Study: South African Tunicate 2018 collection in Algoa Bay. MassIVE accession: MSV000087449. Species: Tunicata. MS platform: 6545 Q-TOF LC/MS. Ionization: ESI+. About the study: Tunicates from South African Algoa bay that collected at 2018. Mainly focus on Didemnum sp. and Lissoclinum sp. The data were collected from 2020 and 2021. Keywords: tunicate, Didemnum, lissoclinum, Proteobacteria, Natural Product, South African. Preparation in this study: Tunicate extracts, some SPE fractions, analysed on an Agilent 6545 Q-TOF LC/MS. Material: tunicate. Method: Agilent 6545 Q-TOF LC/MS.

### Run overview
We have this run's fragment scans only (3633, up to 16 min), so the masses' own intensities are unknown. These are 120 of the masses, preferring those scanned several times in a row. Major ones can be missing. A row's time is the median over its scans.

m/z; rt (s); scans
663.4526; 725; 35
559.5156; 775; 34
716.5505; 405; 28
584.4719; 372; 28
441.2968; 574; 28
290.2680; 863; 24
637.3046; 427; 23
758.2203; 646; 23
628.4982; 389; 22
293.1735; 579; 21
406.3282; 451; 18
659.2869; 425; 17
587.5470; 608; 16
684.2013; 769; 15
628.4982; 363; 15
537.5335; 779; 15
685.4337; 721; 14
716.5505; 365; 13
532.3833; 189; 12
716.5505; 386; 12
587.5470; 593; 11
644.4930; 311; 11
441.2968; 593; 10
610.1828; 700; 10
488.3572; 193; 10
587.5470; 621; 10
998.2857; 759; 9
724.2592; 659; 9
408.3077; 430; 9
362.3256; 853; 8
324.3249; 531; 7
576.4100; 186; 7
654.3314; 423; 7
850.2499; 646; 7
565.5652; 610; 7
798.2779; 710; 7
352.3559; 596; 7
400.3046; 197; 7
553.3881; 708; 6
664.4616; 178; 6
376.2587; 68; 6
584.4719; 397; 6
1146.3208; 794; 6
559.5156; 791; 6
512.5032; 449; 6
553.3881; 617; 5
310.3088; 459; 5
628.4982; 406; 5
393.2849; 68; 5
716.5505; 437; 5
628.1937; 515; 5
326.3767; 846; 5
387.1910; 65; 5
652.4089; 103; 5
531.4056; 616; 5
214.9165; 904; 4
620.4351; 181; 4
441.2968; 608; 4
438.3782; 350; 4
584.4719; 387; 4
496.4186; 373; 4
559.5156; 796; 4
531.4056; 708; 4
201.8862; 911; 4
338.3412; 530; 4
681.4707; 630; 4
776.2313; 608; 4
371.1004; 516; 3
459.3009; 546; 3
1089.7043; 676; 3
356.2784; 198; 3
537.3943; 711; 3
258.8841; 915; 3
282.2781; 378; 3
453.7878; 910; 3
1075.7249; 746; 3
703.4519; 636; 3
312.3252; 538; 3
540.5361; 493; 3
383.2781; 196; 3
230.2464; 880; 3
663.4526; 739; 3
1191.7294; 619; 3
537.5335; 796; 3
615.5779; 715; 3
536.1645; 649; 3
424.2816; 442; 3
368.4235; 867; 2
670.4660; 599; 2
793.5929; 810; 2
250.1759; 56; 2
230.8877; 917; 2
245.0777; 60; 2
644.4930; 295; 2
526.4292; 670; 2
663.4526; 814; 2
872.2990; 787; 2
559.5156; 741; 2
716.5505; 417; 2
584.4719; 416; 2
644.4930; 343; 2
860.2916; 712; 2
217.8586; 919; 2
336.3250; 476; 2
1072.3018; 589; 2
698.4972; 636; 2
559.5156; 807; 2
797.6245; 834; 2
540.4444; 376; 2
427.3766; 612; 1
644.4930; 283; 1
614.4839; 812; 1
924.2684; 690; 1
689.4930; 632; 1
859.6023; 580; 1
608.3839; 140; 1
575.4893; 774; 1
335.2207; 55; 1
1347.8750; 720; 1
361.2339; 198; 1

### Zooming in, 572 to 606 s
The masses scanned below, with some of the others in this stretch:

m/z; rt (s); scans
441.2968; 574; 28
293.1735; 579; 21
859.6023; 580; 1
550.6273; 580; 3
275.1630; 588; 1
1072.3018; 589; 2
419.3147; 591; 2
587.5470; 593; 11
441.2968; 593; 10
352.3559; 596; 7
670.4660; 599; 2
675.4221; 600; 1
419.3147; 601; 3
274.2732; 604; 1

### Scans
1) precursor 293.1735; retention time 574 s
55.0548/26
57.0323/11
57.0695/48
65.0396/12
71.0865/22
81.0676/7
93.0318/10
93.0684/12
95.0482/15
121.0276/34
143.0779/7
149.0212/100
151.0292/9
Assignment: C17H25O4+; most likely C17H24O4 as [M+H]+. No structure assigned. Confidence 0.91. Likely class: Benzene and substituted derivatives. A better scan would help confirm this.
Annotated peaks:
- 55.0548 C4H7+
- 57.0695 C4H9+
- 71.0865 C5H11+
- 95.0482 C6H7O+
- 121.0276 C7H5O2+
Structure candidates for C17H24O4 [M+H]+, most likely first:
- 0.12 monoisononyl phthalate, CC(C)CCCCCCOC(=O)c1ccccc1C(=O)O
- 0.07 1-O-butyl 2-O-pentyl benzene-1,2-dicarboxylate, CCCCCOC(=O)c1ccccc1C(=O)OCCCC
- 0.04 2-nonoxycarbonylbenzoic acid, CCCCCCCCCOC(=O)c1ccccc1C(=O)O
- 0.77 not listed

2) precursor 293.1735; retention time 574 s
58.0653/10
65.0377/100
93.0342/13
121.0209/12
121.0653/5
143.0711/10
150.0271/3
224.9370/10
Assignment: C17H25O4+; most likely C17H24O4 as [M+H]+. No structure assigned. Confidence 0.80. Likely class: Benzene and substituted derivatives.
Annotated peaks:
- 65.0377 C5H5+
- 93.0342 C6H5O+
- 121.0653 C8H9O+
- 143.0711 C7H11O3+
Structure candidates for C17H24O4 [M+H]+, most likely first:
- 0.16 1-O-butyl 2-O-pentyl benzene-1,2-dicarboxylate, CCCCCOC(=O)c1ccccc1C(=O)OCCCC
- 0.13 monoisononyl phthalate, CC(C)CCCCCCOC(=O)c1ccccc1C(=O)O
- 0.05 1-O-butyl 2-O-(3-methylbutyl) benzene-1,2-dicarboxylate, CCCCOC(=O)c1ccccc1C(=O)OCCC(C)C
- 0.66 not listed

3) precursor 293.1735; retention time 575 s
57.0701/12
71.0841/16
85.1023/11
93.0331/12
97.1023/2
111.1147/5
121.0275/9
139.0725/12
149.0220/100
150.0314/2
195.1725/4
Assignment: The ion is C17H25O4+. A better scan would help confirm this.

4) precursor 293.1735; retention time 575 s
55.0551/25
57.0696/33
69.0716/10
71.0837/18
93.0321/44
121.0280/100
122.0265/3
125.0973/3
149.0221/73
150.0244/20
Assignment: The ion is C17H25O4+. A better scan would help confirm this.

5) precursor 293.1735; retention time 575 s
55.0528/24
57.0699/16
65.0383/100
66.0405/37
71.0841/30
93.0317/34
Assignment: Ion formula probably C17H25O4+. A better scan would help confirm this.

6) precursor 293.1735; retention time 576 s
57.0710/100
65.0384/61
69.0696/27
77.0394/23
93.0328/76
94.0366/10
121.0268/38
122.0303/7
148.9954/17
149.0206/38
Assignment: The ion is C17H25O4+. A better scan would help confirm this.

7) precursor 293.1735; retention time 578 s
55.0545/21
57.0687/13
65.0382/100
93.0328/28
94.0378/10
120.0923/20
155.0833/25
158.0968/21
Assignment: The ion is C17H25O4+. A better scan would help confirm this. Confidence 0.91.
Annotated peaks:
- 55.0545 C4H7+
- 65.0382 C5H5+
- 93.0328 C6H5O+
- 120.0923 C9H12+•
Structure candidates for C17H24O4 [M+H]+, most likely first:
- 0.13 monoisononyl phthalate, CC(C)CCCCCCOC(=O)c1ccccc1C(=O)O
- 0.11 2-(6-methyloctoxycarbonyl)benzoic acid, CCC(C)CCCCCOC(=O)c1ccccc1C(=O)O
- 0.06 2-(4-methyloctoxycarbonyl)benzoic acid, CCCCC(C)CCCOC(=O)c1ccccc1C(=O)O
- 0.05 2-(2-propylhexoxycarbonyl)benzoic acid, CCCCC(CCC)COC(=O)c1ccccc1C(=O)O
- 0.03 2-nonoxycarbonylbenzoic acid, CCCCCCCCCOC(=O)c1ccccc1C(=O)O
- 0.62 not listed

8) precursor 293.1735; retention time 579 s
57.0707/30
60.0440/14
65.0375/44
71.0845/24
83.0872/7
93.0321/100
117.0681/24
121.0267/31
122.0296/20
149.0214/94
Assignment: Ion formula probably C17H25O4+. A better scan would help confirm this.

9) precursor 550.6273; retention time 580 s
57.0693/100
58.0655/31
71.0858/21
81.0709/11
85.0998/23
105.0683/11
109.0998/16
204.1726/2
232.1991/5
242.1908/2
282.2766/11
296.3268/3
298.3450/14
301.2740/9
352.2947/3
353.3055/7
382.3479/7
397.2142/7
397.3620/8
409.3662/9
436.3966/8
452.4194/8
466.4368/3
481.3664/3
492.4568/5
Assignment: Ion formula probably C38H80N+. Confidence 0.85. Likely class: Organonitrogen compounds.
Annotated peaks:
- 57.0693 C4H9+
- 58.0655 C3H8N+
- 71.0858 C5H11+
- 298.3450 C20H44N+

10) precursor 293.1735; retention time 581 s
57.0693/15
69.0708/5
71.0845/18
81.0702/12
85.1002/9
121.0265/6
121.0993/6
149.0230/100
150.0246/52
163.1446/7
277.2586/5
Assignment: C17H25O4+; most likely C17H24O4 as [M+H]+. No structure assigned. Confidence 0.89. Likely class: Benzene and substituted derivatives. A better scan would help confirm this.
Annotated peaks:
- 57.0693 C4H9+
- 71.0845 C5H11+
- 81.0702 C6H9+
- 85.1002 C6H13+
- 149.0230 C8H5O3+
Structure candidates for C17H24O4 [M+H]+, most likely first:
- 0.11 monoisononyl phthalate, CC(C)CCCCCCOC(=O)c1ccccc1C(=O)O
- 0.06 1-O-butyl 2-O-pentyl benzene-1,2-dicarboxylate, CCCCCOC(=O)c1ccccc1C(=O)OCCCC
- 0.03 2-nonoxycarbonylbenzoic acid, CCCCCCCCCOC(=O)c1ccccc1C(=O)O
- 0.80 not listed

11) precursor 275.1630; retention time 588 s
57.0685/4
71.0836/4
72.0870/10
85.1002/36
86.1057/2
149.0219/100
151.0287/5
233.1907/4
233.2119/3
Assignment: The ion is C17H23O3+. A better scan would help confirm this.

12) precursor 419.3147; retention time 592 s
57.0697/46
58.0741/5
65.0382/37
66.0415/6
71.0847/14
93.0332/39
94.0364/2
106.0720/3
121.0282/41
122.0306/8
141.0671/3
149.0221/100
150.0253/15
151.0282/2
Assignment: Neutral formula C26H42O4 ([M+H]+); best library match Diisononyl phthalate, SMILES CC(C)CCCCCCOC(=O)c1ccccc1C(=O)OCCCCCCC(C)C. Isomers are not excluded. Belongs to Benzene and substituted derivatives.
Annotated peaks:
- 57.0697 C4H9+
- 65.0382 C5H5+
- 71.0847 C5H11+
- 93.0332 C6H5O+
- 121.0282 C7H5O2+

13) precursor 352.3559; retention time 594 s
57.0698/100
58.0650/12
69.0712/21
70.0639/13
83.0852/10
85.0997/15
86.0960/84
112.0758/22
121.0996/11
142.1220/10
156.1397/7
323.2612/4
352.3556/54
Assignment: C23H46NO+; most likely C23H45NO as [M+H]+. No structure assigned. Confidence 0.88. Likely class: Piperidines. A better scan would help confirm this.
Annotated peaks:
- 57.0698 C4H9+
- 58.0650 C3H8N+
- 83.0852 C6H11+
- 86.0960 C5H12N+
- 112.0758 C6H10NO+
- 142.1220 C8H16NO+
- 352.3556 C23H46NO+ (precursor)
Structure candidates for C23H45NO [M+H]+, most likely first:
- 0.10 1-piperidin-1-yloctadecan-1-one, CCCCCCCCCCCCCCCCCC(=O)N1CCCCC1 (in silico)
- 0.90 not listed

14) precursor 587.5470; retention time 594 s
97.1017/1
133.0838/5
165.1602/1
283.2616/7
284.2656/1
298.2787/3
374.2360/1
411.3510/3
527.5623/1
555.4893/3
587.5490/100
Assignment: Ion formula probably C36H72N2NaO2+. Another ion of the same compound would help confirm this.

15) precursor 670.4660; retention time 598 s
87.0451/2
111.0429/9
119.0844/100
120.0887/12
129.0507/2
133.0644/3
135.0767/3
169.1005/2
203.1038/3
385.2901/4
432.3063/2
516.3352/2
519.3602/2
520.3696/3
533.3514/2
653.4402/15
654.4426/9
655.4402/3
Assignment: Ion formula probably C40H64NO7+. A better scan would help confirm this.

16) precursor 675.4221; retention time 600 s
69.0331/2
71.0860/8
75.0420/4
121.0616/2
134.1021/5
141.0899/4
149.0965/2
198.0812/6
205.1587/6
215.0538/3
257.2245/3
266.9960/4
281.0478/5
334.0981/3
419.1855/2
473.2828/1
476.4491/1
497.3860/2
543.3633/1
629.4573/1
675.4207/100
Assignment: Ion formula probably C40H60NaO7+. Another ion of the same compound would help confirm this.

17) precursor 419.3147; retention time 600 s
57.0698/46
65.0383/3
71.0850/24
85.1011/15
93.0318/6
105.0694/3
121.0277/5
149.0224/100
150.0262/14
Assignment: [M+H]+ of Diisononyl phthalate (C26H42O4); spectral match. O(CCCCCCC(C)C)C(=O)c1ccccc1C(=O)OCCCCCCC(C)C Stereochemistry is not determined. Belongs to Benzene and substituted derivatives.
Annotated peaks:
- 57.0698 C4H9+
- 71.0850 C5H11+
- 85.1011 C6H13+
- 121.0277 C7H5O2+
- 149.0224 C8H5O3+

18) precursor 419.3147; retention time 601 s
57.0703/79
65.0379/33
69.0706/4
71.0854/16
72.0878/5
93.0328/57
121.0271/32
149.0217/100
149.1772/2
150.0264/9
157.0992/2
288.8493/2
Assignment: C26H42O4, seen as [M+H]+. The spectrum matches Diisononyl phthalate, CC(C)CCCCCCOC(=O)c1ccccc1C(=O)OCCCCCCC(C)C (MSI level 2). Isomers are not excluded. (Benzenoids > Benzene and substituted derivatives).
Annotated peaks:
- 57.0703 C4H9+
- 65.0379 C5H5+
- 71.0854 C5H11+
- 93.0328 C6H5O+

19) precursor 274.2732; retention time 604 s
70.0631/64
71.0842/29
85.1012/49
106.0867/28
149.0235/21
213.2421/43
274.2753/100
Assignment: C16H36NO2+; most likely C16H35NO2 as [M+H]+. No structure assigned.

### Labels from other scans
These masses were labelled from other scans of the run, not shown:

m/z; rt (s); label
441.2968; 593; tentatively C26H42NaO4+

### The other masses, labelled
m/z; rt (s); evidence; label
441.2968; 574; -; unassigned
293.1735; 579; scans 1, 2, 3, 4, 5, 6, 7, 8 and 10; probably C17H24O4 [M+H]+
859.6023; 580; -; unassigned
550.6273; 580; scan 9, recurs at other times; tentatively C38H80N+ (perhaps background, or a peak's tail)
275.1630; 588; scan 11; probably C17H23O3+
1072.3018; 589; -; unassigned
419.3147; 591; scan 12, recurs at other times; putatively Diisononyl phthalate or an isomer, C26H42O4 [M+H]+, usually a lab contaminant (perhaps background, or a peak's tail)
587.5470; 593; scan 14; tentatively C36H72N2NaO2+
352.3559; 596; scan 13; probably C23H45NO [M+H]+
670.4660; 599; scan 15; tentatively C40H64NO7+
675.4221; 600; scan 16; tentatively C40H60NaO7+
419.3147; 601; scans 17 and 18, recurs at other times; putatively Diisononyl phthalate or an isomer, C26H42O4 [M+H]+, usually a lab contaminant (perhaps background, or a peak's tail)
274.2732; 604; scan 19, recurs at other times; probably C16H35NO2 [M+H]+ (perhaps background, or a peak's tail)